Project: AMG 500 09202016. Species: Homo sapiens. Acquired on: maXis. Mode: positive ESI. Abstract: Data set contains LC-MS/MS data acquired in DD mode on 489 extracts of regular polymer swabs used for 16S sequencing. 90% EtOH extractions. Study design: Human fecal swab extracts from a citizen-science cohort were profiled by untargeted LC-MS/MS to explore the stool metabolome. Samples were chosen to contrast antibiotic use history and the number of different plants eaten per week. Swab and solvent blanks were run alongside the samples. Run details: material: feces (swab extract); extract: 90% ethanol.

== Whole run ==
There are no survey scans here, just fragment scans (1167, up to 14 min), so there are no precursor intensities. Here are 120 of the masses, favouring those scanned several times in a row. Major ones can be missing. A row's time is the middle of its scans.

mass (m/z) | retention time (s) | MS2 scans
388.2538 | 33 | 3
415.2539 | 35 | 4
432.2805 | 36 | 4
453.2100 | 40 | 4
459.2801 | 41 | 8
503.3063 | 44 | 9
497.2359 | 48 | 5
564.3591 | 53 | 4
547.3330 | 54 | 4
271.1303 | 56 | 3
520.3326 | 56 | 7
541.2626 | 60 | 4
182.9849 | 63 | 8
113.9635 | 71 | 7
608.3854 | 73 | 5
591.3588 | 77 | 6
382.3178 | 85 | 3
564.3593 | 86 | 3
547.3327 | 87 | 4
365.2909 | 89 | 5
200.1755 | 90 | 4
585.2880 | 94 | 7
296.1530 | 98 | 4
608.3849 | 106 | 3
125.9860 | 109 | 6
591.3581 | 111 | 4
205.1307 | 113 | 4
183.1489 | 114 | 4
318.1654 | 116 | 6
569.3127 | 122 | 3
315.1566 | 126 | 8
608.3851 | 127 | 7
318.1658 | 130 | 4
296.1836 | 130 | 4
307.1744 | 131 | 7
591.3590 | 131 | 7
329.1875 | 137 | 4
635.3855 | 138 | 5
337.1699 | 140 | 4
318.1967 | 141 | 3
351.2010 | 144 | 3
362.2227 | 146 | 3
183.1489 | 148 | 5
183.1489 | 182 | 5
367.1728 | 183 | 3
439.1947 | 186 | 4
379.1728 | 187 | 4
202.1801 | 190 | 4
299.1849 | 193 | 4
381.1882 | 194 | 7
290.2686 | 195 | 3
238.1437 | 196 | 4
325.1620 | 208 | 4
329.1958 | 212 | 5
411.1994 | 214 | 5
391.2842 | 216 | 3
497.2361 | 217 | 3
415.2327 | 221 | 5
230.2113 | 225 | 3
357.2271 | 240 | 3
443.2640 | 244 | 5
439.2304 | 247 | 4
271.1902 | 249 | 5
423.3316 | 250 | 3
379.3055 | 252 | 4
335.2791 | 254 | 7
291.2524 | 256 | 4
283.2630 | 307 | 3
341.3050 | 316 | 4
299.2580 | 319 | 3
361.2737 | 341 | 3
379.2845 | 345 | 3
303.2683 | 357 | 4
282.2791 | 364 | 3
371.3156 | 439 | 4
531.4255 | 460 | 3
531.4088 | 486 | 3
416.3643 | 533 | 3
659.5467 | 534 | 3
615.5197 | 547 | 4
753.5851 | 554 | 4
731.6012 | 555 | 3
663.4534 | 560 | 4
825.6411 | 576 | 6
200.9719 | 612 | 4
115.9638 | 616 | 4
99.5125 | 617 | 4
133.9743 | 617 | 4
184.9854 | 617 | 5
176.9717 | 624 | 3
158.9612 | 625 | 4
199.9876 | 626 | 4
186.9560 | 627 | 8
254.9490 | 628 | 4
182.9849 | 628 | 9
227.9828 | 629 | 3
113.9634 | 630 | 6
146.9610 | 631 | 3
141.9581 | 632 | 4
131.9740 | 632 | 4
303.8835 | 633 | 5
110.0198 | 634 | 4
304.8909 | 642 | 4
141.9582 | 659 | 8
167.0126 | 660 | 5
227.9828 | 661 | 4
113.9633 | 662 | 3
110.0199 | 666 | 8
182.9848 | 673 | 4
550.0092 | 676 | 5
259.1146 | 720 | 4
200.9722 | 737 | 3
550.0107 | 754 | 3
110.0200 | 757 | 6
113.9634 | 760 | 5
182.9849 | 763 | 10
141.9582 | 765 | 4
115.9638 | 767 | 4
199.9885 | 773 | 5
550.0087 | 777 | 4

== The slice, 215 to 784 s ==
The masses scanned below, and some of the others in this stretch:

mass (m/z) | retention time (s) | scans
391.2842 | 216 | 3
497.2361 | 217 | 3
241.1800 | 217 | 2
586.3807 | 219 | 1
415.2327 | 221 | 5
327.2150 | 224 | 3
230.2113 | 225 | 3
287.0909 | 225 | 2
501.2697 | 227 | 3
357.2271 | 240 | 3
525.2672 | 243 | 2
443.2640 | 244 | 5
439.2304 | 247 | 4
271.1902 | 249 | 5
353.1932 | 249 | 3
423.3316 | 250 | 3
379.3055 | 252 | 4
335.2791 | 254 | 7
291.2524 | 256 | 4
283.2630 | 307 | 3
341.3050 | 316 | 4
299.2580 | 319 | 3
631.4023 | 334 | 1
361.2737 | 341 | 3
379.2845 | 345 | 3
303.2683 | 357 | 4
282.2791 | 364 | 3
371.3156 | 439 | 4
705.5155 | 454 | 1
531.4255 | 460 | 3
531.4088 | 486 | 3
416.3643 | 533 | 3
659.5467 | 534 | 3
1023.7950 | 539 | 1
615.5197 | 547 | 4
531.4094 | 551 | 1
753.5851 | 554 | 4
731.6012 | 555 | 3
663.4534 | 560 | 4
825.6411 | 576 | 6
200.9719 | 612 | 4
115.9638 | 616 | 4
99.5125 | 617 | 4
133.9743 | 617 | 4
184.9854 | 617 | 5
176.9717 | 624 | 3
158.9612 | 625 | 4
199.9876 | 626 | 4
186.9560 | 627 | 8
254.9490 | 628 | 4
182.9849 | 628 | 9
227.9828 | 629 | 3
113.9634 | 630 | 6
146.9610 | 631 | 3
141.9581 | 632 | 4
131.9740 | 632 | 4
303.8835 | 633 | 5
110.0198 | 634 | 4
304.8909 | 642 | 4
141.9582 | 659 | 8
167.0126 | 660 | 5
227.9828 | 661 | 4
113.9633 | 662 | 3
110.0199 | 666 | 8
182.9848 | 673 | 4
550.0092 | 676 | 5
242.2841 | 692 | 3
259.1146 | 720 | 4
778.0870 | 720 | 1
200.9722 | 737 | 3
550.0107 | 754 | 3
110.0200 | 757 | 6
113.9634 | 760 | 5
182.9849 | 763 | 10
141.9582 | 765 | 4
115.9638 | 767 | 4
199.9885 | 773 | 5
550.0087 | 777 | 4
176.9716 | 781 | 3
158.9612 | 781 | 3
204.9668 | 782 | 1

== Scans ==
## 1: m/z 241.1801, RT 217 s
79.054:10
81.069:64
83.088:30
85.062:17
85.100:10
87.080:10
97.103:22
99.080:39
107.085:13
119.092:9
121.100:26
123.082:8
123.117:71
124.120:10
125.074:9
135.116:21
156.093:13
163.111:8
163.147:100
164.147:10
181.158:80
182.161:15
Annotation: Ion C14H25O3+, likely [M+H]+ of C14H24O3; structure open. Confidence 0.86.
Peak assignments:
  79.054 = C6H7+
  81.069 = C6H9+
  85.100 = C6H13+
  87.080 = C5H11O+
  99.080 = C6H11O+
  107.085 = C8H11+
  123.117 = C9H15+
  135.116 = C10H15+
  163.111 = C11H15O+
  163.147 = C12H19+ loss of C2H6O3
  181.158 = C12H21O+ loss of C2H4O2

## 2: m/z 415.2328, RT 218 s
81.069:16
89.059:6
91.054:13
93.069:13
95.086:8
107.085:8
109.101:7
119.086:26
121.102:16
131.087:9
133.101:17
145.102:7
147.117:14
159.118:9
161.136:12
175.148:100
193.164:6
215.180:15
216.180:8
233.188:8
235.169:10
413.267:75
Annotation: Ion C21H35O8+, likely [M+H]+ of C21H34O8; structure open. Confidence 0.84.
Peak assignments:
  81.069 = C6H9+
  89.059 = C4H9O2+
  91.054 = C7H7+
  93.069 = C7H9+
  95.086 = C7H11+
  107.085 = C8H11+
  109.101 = C8H13+
  119.086 = C9H11+
  121.102 = C9H13+
  133.101 = C10H13+
  145.102 = C11H13+
  147.117 = C11H15+
  175.148 = C13H19+
  235.169 = C15H23O2+

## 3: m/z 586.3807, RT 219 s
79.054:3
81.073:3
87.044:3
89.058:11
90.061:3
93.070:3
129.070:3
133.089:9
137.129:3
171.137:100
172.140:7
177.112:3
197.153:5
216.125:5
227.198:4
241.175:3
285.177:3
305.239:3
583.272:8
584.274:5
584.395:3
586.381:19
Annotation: Ion formula probably C27H56NO12+. Confidence 0.58.
Peak assignments:
  171.137 = C10H19O2+
  197.153 = C12H21O2+
  586.381 = precursor

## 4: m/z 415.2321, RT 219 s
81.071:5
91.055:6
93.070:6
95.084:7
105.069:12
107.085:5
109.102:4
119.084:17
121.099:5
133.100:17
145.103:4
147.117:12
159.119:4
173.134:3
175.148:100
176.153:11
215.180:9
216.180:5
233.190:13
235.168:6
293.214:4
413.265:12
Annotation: Ion C21H35O8+, likely [M+H]+ of C21H34O8; structure open. Confidence 0.87.
Peak assignments:
  81.071 = C6H9+
  91.055 = C7H7+
  93.070 = C7H9+
  105.069 = C8H9+
  107.085 = C8H11+
  109.102 = C8H13+
  133.100 = C10H13+
  147.117 = C11H15+
  175.148 = C13H19+
  215.180 = C16H23+
  233.190 = C16H25O+
  235.168 = C15H23O2+
Candidates for C21H34O8 [M+H]+, with the chance of each:
  CC(=O)OC(C)C=CC1=C(C)CC(OC2OC(CO)C(O)C(O)C2O)CC1(C)C (in silico): 0.11
  something else: 0.89

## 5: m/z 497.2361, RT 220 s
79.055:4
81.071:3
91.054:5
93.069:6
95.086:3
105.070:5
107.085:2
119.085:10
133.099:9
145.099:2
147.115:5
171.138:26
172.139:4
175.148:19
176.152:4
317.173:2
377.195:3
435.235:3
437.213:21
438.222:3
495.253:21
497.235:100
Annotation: Ion formula probably C23H38NaO10+. Confidence 0.68.
Peak assignments:
  79.055 = C6H7+
  81.071 = C6H9+
  91.054 = C7H7+
  93.069 = C7H9+
  95.086 = C7H11+
  105.070 = C8H9+
  107.085 = C8H11+
  119.085 = C9H11+
  171.138 = C10H19O2+
  175.148 = C13H19+
  317.173 = C17H26NaO4+
  377.195 = C21H29O6+
  435.235 = C22H36NaO7+ loss of CH2O3
  437.213 = C21H34NaO8+ loss of C2H4O2
  438.222 = C21H35NaO8+•
  497.235 = precursor

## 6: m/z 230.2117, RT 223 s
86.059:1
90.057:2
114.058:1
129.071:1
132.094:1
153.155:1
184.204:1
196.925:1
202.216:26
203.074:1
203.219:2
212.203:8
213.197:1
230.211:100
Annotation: Ion C13H28NO2+, likely [M+H]+ of C13H27NO2; structure open. A better scan would help confirm this. Confidence 0.85.
Peak assignments:
  86.059 = C4H8NO+
  202.216 = C12H28NO+ loss of CO
  230.211 = precursor

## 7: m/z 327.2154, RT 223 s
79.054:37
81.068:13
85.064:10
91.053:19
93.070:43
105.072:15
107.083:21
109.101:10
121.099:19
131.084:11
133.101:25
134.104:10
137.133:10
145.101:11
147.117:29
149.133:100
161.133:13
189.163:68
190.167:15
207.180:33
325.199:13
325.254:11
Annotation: Fragments with one fitting formula: 161.133 C12H17+, 149.133 C11H17+, 145.101 C11H13+, 137.133 C10H17+, 133.101 C10H13+, 109.101 C8H13+, 93.070 C7H9+, 79.054 C6H7+. Candidate ion formulas, none certain: C18H31O5+, score 0.18.

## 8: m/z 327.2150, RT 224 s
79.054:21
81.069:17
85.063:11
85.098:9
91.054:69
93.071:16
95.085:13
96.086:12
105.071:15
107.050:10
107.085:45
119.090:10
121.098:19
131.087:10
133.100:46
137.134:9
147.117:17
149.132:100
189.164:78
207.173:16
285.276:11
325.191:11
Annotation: Fragments with one fitting formula: 149.132 C11H17+, 95.085 C7H11+, 91.054 C7H7+, 79.054 C6H7+. Often a marker: 91.054 (benzyl or tropylium); isomers are possible.

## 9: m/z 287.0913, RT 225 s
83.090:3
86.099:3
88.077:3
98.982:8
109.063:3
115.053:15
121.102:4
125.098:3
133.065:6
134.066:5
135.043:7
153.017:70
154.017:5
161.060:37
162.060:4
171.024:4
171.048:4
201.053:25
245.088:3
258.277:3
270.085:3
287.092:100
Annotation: [M+H]+ of C16H14O5; a weak lead is isosakuranetin, COc1ccc(C2CC(=O)c3c(O)cc(O)cc3O2)cc1 or something close to it. Confidence 0.56. Class: Flavonoids.
Peak assignments:
  115.053 = C9H7+
  133.065 = C9H9O+
  153.017 = C7H5O4+
  161.060 = C10H9O2+
  201.053 = C12H9O3+ loss of C4H6O2
  287.092 = precursor
Candidates for C16H14O5 [M+H]+, with the chance of each:
  isosakuranetin, COc1ccc(C2CC(=O)c3c(O)cc(O)cc3O2)cc1: 0.26
  Methyl-naringenin, CC1(c2ccc(O)cc2)CC(=O)c2c(O)cc(O)cc2O1: 0.06
  COc1cccc(C2CC(=O)c3c(O)cc(O)cc3O2)c1: 0.06
  Cc1cc(C2CC(=O)c3c(O)cc(O)cc3O2)ccc1O (in silico): 0.04
  something else: 0.58

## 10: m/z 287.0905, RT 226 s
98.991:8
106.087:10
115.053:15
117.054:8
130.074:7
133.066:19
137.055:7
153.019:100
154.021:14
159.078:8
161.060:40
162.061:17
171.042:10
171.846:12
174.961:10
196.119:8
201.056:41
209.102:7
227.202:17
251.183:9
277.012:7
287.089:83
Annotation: [M+H]+ of C16H14O5; a weak lead is isosakuranetin, COc1ccc(C2CC(=O)c3c(O)cc(O)cc3O2)cc1 or something close to it. Confidence 0.56.
Peak assignments:
  115.053 = C9H7+
  117.054 = C5H9O3+
  153.019 = C7H5O4+
  161.060 = C10H9O2+
  287.089 = precursor
Candidates for C16H14O5 [M+H]+, with the chance of each:
  isosakuranetin, COc1ccc(C2CC(=O)c3c(O)cc(O)cc3O2)cc1: 0.26
  COc1cccc(C2CC(=O)c3c(O)cc(O)cc3O2)c1: 0.03
  something else: 0.71

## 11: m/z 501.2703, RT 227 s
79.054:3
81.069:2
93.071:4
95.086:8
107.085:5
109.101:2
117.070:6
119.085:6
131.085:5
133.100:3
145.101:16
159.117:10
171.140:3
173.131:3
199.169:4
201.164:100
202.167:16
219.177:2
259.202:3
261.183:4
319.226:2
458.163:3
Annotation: Ion formula probably C25H41O10+. Confidence 0.88.
Peak assignments:
  95.086 = C7H11+
  107.085 = C8H11+
  117.070 = C9H9+
  119.085 = C9H11+
  131.085 = C10H11+
  145.101 = C11H13+
  159.117 = C12H15+
  201.164 = C15H21+

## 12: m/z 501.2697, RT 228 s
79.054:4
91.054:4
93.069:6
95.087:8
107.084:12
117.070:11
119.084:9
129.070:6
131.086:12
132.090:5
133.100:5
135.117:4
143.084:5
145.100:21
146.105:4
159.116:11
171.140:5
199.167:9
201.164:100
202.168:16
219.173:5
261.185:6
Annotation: Ion formula probably C25H41O10+. A better scan would help confirm this. Confidence 0.78.
Peak assignments:
  93.069 = C7H9+
  117.070 = C9H9+
  129.070 = C10H9+
  131.086 = C10H11+
  133.100 = C10H13+
  143.084 = C11H11+
  145.100 = C11H13+
  159.116 = C12H15+
  201.164 = C15H21+
  261.185 = C17H25O2+

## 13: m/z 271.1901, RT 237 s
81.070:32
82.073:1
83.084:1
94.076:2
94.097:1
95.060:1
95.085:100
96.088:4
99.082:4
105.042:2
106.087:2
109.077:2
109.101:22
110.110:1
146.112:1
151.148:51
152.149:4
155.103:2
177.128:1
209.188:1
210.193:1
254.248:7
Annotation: Ion C15H27O4+, likely [M+H]+ of C15H26O4; structure open. Confidence 0.88.
Peak assignments:
  81.070 = C6H9+
  95.085 = C7H11+
  109.101 = C8H13+
  151.148 = C11H19+

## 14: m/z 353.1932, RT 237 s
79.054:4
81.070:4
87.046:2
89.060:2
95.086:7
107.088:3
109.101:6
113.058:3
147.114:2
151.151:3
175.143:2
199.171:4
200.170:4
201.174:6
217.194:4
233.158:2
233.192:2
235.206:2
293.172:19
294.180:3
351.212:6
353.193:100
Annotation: Ion formula probably C17H30NaO6+. Confidence 0.85.
Peak assignments:
  79.054 = C6H7+
  81.070 = C6H9+
  89.060 = C4H9O2+
  95.086 = C7H11+
  109.101 = C8H13+
  235.206 = C16H27O+
  293.172 = C15H26NaO4+ loss of C2H4O2
  353.193 = precursor

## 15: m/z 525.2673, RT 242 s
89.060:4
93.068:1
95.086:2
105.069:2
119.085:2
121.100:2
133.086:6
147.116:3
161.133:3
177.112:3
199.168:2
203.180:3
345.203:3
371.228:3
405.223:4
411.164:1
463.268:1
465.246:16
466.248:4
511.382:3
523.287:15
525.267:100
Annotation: Ion formula probably C25H42NaO10+. A better scan would help confirm this. Confidence 0.70.
Peak assignments:
  89.060 = C4H9O2+
  95.086 = C7H11+
  105.069 = C8H9+
  119.085 = C9H11+
  121.100 = C9H13+
  133.086 = C6H13O3+
  147.116 = C11H15+
  161.133 = C12H17+
  177.112 = C8H17O4+
  199.168 = C12H23O2+
  203.180 = C15H23+
  345.203 = C19H30NaO4+
  371.228 = C16H35O9+
  405.223 = C21H34NaO6+
  411.164 = C18H28NaO9+
  463.268 = C24H40NaO7+ loss of CH2O3
  465.246 = C23H38NaO8+ loss of C2H4O2
  525.267 = precursor

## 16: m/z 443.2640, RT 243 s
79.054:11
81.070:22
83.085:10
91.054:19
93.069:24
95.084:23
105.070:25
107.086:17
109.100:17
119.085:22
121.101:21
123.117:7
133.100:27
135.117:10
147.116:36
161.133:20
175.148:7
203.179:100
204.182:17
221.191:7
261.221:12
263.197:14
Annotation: Ion formula probably C23H39O8+. Confidence 0.56.
Peak assignments:
  79.054 = C6H7+
  81.070 = C6H9+
  83.085 = C6H11+
  91.054 = C7H7+
  93.069 = C7H9+
  105.070 = C8H9+
  107.086 = C8H11+
  119.085 = C9H11+
  121.101 = C9H13+
  123.117 = C9H15+
  133.100 = C10H13+
  135.117 = C10H15+
  147.116 = C11H15+
  161.133 = C12H17+
  175.148 = C13H19+
  203.179 = C15H23+
  261.221 = C18H29O+
Candidates for C23H38O8 [M+H]+, with the chance of each:
  Cochliobolin E, CC(=O)OCC1C2C(COC3OC(CO)C(O)C(O)C3O)=C(C)C1(C)CCC2C(C)C: 0.11
  something else: 0.89

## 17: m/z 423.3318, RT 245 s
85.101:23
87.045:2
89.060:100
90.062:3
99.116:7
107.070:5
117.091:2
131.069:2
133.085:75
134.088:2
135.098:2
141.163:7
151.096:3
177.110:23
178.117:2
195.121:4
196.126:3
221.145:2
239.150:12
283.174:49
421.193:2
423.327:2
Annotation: [M+H]+ of C22H46O7; a weak lead is CCCCCCCCCCOCCOCCOCCOCCOCCOCCO or something close to it. Confidence 0.63. Class: Organooxygen compounds.
Peak assignments:
  85.101 = C6H13+
  89.060 = C4H9O2+
  99.116 = C7H15+
  107.070 = C4H11O3+
  133.085 = C6H13O3+
  141.163 = C10H21+
  283.174 = C12H27O7+
  423.327 = precursor

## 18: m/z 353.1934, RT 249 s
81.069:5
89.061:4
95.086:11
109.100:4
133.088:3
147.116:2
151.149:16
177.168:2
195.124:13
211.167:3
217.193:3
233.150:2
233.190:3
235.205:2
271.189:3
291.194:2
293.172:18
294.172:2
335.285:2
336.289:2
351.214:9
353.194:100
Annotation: Ion formula probably C17H30NaO6+. A better scan would help confirm this. Confidence 0.82.
Peak assignments:
  95.086 = C7H11+
  147.116 = C11H15+
  151.149 = C11H19+
  211.167 = C11H24NaO2+
  233.150 = C13H22NaO2+
  233.190 = C16H25O+
  235.205 = C16H27O+
  291.194 = C16H28NaO3+ loss of CH2O3
  293.172 = C15H26NaO4+ loss of C2H4O2
  353.194 = precursor

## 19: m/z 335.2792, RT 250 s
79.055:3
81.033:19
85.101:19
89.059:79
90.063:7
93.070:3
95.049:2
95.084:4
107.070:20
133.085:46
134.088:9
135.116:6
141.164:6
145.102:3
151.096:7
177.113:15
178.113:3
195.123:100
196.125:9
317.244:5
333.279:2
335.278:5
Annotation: [M+H]+ of C18H38O5; a weak lead is 2-[2-[2-(2-decoxyethoxy)ethoxy]ethoxy]ethanol, CCCCCCCCCCOCCOCCOCCOCCO or something close to it. Confidence 0.54. Class: Organooxygen compounds.
Peak assignments:
  81.033 = C5H5O+
  85.101 = C6H13+
  107.070 = C4H11O3+
  135.116 = C10H15+
  141.164 = C10H21+
  151.096 = C6H15O4+
  195.123 = C8H19O5+
  335.278 = precursor

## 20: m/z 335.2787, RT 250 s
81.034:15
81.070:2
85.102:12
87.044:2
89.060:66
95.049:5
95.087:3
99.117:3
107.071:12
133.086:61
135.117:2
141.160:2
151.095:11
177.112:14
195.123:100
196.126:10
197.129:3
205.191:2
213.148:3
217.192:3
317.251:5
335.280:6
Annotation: [M+H]+ of C18H38O5; a weak lead is 2-[2-[2-(2-decoxyethoxy)ethoxy]ethoxy]ethanol, CCCCCCCCCCOCCOCCOCCOCCO or something close to it. Confidence 0.55. Class: Organooxygen compounds.
Peak assignments:
  81.034 = C5H5O+
  85.102 = C6H13+
  95.049 = C6H7O+
  151.095 = C6H15O4+
  195.123 = C8H19O5+
  335.280 = precursor

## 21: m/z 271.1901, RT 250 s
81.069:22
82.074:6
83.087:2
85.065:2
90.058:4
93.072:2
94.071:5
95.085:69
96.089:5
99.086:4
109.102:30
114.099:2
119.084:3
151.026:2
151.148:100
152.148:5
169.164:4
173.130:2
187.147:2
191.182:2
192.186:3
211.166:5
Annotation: Ion formula C15H27O4+; adduct and structure open. A better scan would help confirm this. Confidence 0.93.
Peak assignments:
  81.069 = C6H9+
  95.085 = C7H11+
  151.148 = C11H19+

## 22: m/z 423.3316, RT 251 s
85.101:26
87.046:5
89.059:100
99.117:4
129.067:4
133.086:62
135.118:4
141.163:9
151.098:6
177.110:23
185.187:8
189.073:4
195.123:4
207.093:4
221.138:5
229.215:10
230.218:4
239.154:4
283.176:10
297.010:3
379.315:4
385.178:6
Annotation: [M+H]+ of C22H46O7; a weak lead is CCCCCCCCCCOCCOCCOCCOCCOCCOCCO or something close to it. Confidence 0.60. Class: Organooxygen compounds.
Peak assignments:
  85.101 = C6H13+
  89.059 = C4H9O2+
  99.117 = C7H15+
  133.086 = C6H13O3+
  141.163 = C10H21+
  195.123 = C8H19O5+
  221.138 = C10H21O5+
  229.215 = C14H29O2+
  283.176 = C12H27O7+

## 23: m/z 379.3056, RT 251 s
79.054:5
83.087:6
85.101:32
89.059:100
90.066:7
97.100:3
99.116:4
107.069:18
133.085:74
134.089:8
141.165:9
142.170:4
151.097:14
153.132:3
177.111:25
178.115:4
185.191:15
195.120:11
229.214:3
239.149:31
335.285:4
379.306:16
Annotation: Ion C20H43O6+, likely [M+H]+ of C20H42O6; structure open. Confidence 0.95. Class: Organooxygen compounds.
Peak assignments:
  79.054 = C6H7+
  85.101 = C6H13+
  89.059 = C4H9O2+
  99.116 = C7H15+
  107.069 = C4H11O3+
  133.085 = C6H13O3+
  151.097 = C6H15O4+
  177.111 = C8H17O4+
  239.149 = C10H23O6+
  379.306 = precursor

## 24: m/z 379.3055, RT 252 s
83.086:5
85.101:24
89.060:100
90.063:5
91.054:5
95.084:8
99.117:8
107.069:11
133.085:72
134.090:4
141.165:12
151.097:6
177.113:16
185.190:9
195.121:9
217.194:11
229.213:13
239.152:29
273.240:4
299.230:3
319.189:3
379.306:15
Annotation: Ion C20H43O6+, likely [M+H]+ of C20H42O6; structure open. A better scan would help confirm this. Confidence 0.75.
Peak assignments:
  83.086 = C6H11+
  85.101 = C6H13+
  89.060 = C4H9O2+
  91.054 = C7H7+
  99.117 = C7H15+
  133.085 = C6H13O3+
  151.097 = C6H15O4+
  185.190 = C12H25O+
  379.306 = precursor
Candidates for C20H42O6 [M+H]+, with the chance of each:
  2-[2-[2-[2-(2-decoxyethoxy)ethoxy]ethoxy]ethoxy]ethanol, CCCCCCCCCCOCCOCCOCCOCCOCCO: 0.25
  CC(C)CCCCCCCOCCOCCOCCOCCOCCO: 0.07
  CCCCCCC(C)CCOCCOCCOCCOCCOCCO: 0.05
  CCCCCCCCC(C)OCCOCCOCCOCCOCCO: 0.03
  something else: 0.60

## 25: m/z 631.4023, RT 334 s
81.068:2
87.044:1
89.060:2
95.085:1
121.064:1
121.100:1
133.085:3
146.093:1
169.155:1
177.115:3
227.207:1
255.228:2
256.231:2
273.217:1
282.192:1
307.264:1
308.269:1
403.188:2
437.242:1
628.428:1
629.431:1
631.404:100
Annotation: Fragments with one fitting formula: 95.085 C7H11+, 89.060 C4H9O2+, 87.044 C4H7O2+. Often a marker: 89.060 (polyethylene glycol unit); isomers are possible.

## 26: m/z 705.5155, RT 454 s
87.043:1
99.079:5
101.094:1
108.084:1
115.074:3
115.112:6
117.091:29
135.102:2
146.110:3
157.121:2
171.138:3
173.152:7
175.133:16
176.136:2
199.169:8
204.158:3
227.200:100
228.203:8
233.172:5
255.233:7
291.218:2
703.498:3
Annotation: Fragments with one fitting formula: 117.091 C6H13O2+, 115.112 C7H15O+.

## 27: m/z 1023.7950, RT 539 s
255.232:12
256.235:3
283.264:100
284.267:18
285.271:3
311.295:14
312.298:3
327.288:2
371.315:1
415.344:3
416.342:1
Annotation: Ion formula probably C56H111O15+. Confidence 0.66.
Peak assignments:
  255.232 = C16H31O2+
  283.264 = C18H35O2+
  311.295 = C20H39O2+
Candidates for C56H110O15 [M+H]+, with the chance of each:
  CCCCCCCCCCCCCCCC(=O)OCCOCCOCCOCCOCCOCCOCCOCCOCCOCCOCCOCCOC(=O)CCCCCCCCCCCCCCC: 0.48
  something else: 0.52

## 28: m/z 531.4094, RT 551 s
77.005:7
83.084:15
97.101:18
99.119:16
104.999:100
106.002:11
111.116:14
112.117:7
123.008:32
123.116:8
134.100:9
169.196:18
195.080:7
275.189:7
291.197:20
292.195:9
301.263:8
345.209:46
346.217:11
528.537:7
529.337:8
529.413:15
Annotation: Ion formula C30H59O5S+; adduct and structure open. A better scan would help confirm this.

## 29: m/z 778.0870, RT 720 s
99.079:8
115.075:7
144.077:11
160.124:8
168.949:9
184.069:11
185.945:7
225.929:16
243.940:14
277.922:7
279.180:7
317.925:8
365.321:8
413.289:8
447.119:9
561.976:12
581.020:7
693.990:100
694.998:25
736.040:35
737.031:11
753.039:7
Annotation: Neutral losses: C3H6 to 736.040. Fragments with one fitting formula: 144.077 C5H10N3O2+, 115.075 C6H11O2+.

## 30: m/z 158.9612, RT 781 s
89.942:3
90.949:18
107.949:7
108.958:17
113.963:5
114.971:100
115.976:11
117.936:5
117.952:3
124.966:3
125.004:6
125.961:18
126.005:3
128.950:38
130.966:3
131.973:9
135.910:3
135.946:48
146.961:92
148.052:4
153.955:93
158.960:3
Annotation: Likely inorganic or metal-containing ion. Confidence 0.80.

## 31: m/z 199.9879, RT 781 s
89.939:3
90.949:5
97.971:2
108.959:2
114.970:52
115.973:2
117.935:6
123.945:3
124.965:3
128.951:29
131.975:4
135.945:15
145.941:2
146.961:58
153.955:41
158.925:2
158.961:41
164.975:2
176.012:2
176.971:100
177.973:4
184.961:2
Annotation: Likely inorganic or metal-containing ion. Confidence 0.80.

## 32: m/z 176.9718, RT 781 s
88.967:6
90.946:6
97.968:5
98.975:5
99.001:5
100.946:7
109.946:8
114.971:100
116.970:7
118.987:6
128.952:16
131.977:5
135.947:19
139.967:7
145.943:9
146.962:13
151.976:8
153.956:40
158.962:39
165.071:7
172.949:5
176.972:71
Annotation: Likely inorganic or metal-containing ion. Confidence 0.80.

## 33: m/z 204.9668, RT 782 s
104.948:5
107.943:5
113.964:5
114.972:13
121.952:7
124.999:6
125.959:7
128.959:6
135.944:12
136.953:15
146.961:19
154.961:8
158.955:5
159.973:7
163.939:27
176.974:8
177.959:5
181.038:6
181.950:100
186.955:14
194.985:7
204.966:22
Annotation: Likely inorganic or metal-containing ion. Confidence 0.65.

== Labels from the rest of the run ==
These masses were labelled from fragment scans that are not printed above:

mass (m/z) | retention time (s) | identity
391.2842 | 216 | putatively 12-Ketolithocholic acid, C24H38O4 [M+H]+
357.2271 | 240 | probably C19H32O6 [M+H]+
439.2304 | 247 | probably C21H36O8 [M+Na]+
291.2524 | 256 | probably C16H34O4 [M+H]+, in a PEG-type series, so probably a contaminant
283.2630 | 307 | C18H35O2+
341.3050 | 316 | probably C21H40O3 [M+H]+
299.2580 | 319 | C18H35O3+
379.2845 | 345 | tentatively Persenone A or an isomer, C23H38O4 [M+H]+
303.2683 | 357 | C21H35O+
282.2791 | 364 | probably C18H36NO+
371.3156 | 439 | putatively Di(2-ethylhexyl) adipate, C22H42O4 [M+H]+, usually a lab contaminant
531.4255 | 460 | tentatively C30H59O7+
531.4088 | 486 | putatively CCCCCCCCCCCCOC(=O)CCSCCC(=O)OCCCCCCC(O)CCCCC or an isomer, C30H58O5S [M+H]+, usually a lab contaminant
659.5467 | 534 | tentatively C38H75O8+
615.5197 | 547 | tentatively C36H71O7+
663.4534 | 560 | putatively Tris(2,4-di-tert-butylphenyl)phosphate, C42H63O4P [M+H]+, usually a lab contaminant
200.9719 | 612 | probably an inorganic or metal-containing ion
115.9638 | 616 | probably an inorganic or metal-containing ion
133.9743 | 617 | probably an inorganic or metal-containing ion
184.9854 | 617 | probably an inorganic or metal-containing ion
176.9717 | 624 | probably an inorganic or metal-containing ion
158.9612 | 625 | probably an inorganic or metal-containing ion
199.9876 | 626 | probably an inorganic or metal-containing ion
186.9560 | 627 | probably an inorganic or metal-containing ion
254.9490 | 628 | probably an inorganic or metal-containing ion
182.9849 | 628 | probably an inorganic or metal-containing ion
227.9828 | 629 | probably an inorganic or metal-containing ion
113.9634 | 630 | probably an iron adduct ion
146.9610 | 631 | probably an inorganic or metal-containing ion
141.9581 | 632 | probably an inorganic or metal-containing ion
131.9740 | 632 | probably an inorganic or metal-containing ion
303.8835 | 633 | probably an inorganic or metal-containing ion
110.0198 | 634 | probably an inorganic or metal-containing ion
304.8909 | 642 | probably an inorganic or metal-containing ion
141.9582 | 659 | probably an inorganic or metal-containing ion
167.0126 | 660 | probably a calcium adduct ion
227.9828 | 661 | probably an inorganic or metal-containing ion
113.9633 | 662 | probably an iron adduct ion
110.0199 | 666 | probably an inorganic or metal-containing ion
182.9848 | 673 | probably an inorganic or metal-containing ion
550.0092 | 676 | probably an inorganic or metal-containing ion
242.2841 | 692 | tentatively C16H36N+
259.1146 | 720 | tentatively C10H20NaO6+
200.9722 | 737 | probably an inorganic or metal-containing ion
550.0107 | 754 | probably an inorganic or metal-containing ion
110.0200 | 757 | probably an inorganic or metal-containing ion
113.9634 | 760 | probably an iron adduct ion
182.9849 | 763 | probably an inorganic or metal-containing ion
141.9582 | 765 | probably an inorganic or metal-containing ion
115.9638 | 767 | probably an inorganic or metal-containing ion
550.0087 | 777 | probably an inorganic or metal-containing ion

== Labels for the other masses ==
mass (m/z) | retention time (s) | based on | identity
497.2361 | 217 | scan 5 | tentatively C23H38NaO10+
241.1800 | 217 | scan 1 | probably C14H24O3 [M+H]+
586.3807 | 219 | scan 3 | tentatively C27H56NO12+
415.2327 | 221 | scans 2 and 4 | probably C21H34O8 [M+H]+
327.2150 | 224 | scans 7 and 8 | no label
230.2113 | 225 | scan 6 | probably C13H27NO2 [M+H]+
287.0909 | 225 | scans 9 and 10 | tentatively isosakuranetin or an isomer, C16H14O5 [M+H]+
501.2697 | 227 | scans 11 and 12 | tentatively C25H41O10+
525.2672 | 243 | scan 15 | tentatively C25H42NaO10+
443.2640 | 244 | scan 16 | tentatively C23H39O8+
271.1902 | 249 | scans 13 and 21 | probably C15H26O4 [M+H]+
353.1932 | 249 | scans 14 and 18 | tentatively C17H30NaO6+
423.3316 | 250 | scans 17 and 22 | tentatively CCCCCCCCCCOCCOCCOCCOCCOCCOCCO or an isomer, C22H46O7 [M+H]+, usually a lab contaminant
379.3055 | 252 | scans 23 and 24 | probably C20H42O6 [M+H]+, in a PEG-type series, so probably a contaminant
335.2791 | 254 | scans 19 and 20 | tentatively 2-[2-[2-(2-decoxyethoxy)ethoxy]ethoxy]ethanol or an isomer, C18H38O5 [M+H]+, usually a lab contaminant
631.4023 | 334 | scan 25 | no label
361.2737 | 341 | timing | probably [M+H-H2O]+ of the molecule that gives 379.2845 (tentatively Persenone A or an isomer)
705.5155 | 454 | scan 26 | no label
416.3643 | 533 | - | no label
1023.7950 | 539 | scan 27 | tentatively C56H111O15+
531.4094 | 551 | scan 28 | probably C30H59O5S+
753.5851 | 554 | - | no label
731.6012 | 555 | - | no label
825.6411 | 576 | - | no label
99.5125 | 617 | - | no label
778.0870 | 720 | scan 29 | no label
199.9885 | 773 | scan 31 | probably an inorganic or metal-containing ion
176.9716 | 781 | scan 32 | probably an inorganic or metal-containing ion
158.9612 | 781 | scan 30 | probably an inorganic or metal-containing ion
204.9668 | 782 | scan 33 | probably an inorganic or metal-containing ion

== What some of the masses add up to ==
- At 345 s, 2 masses probably come from one molecule, tentatively Persenone A or an isomer (C23H38O4): 379.2845 [M+H]+ and 361.2737 [M+H-H2O]+.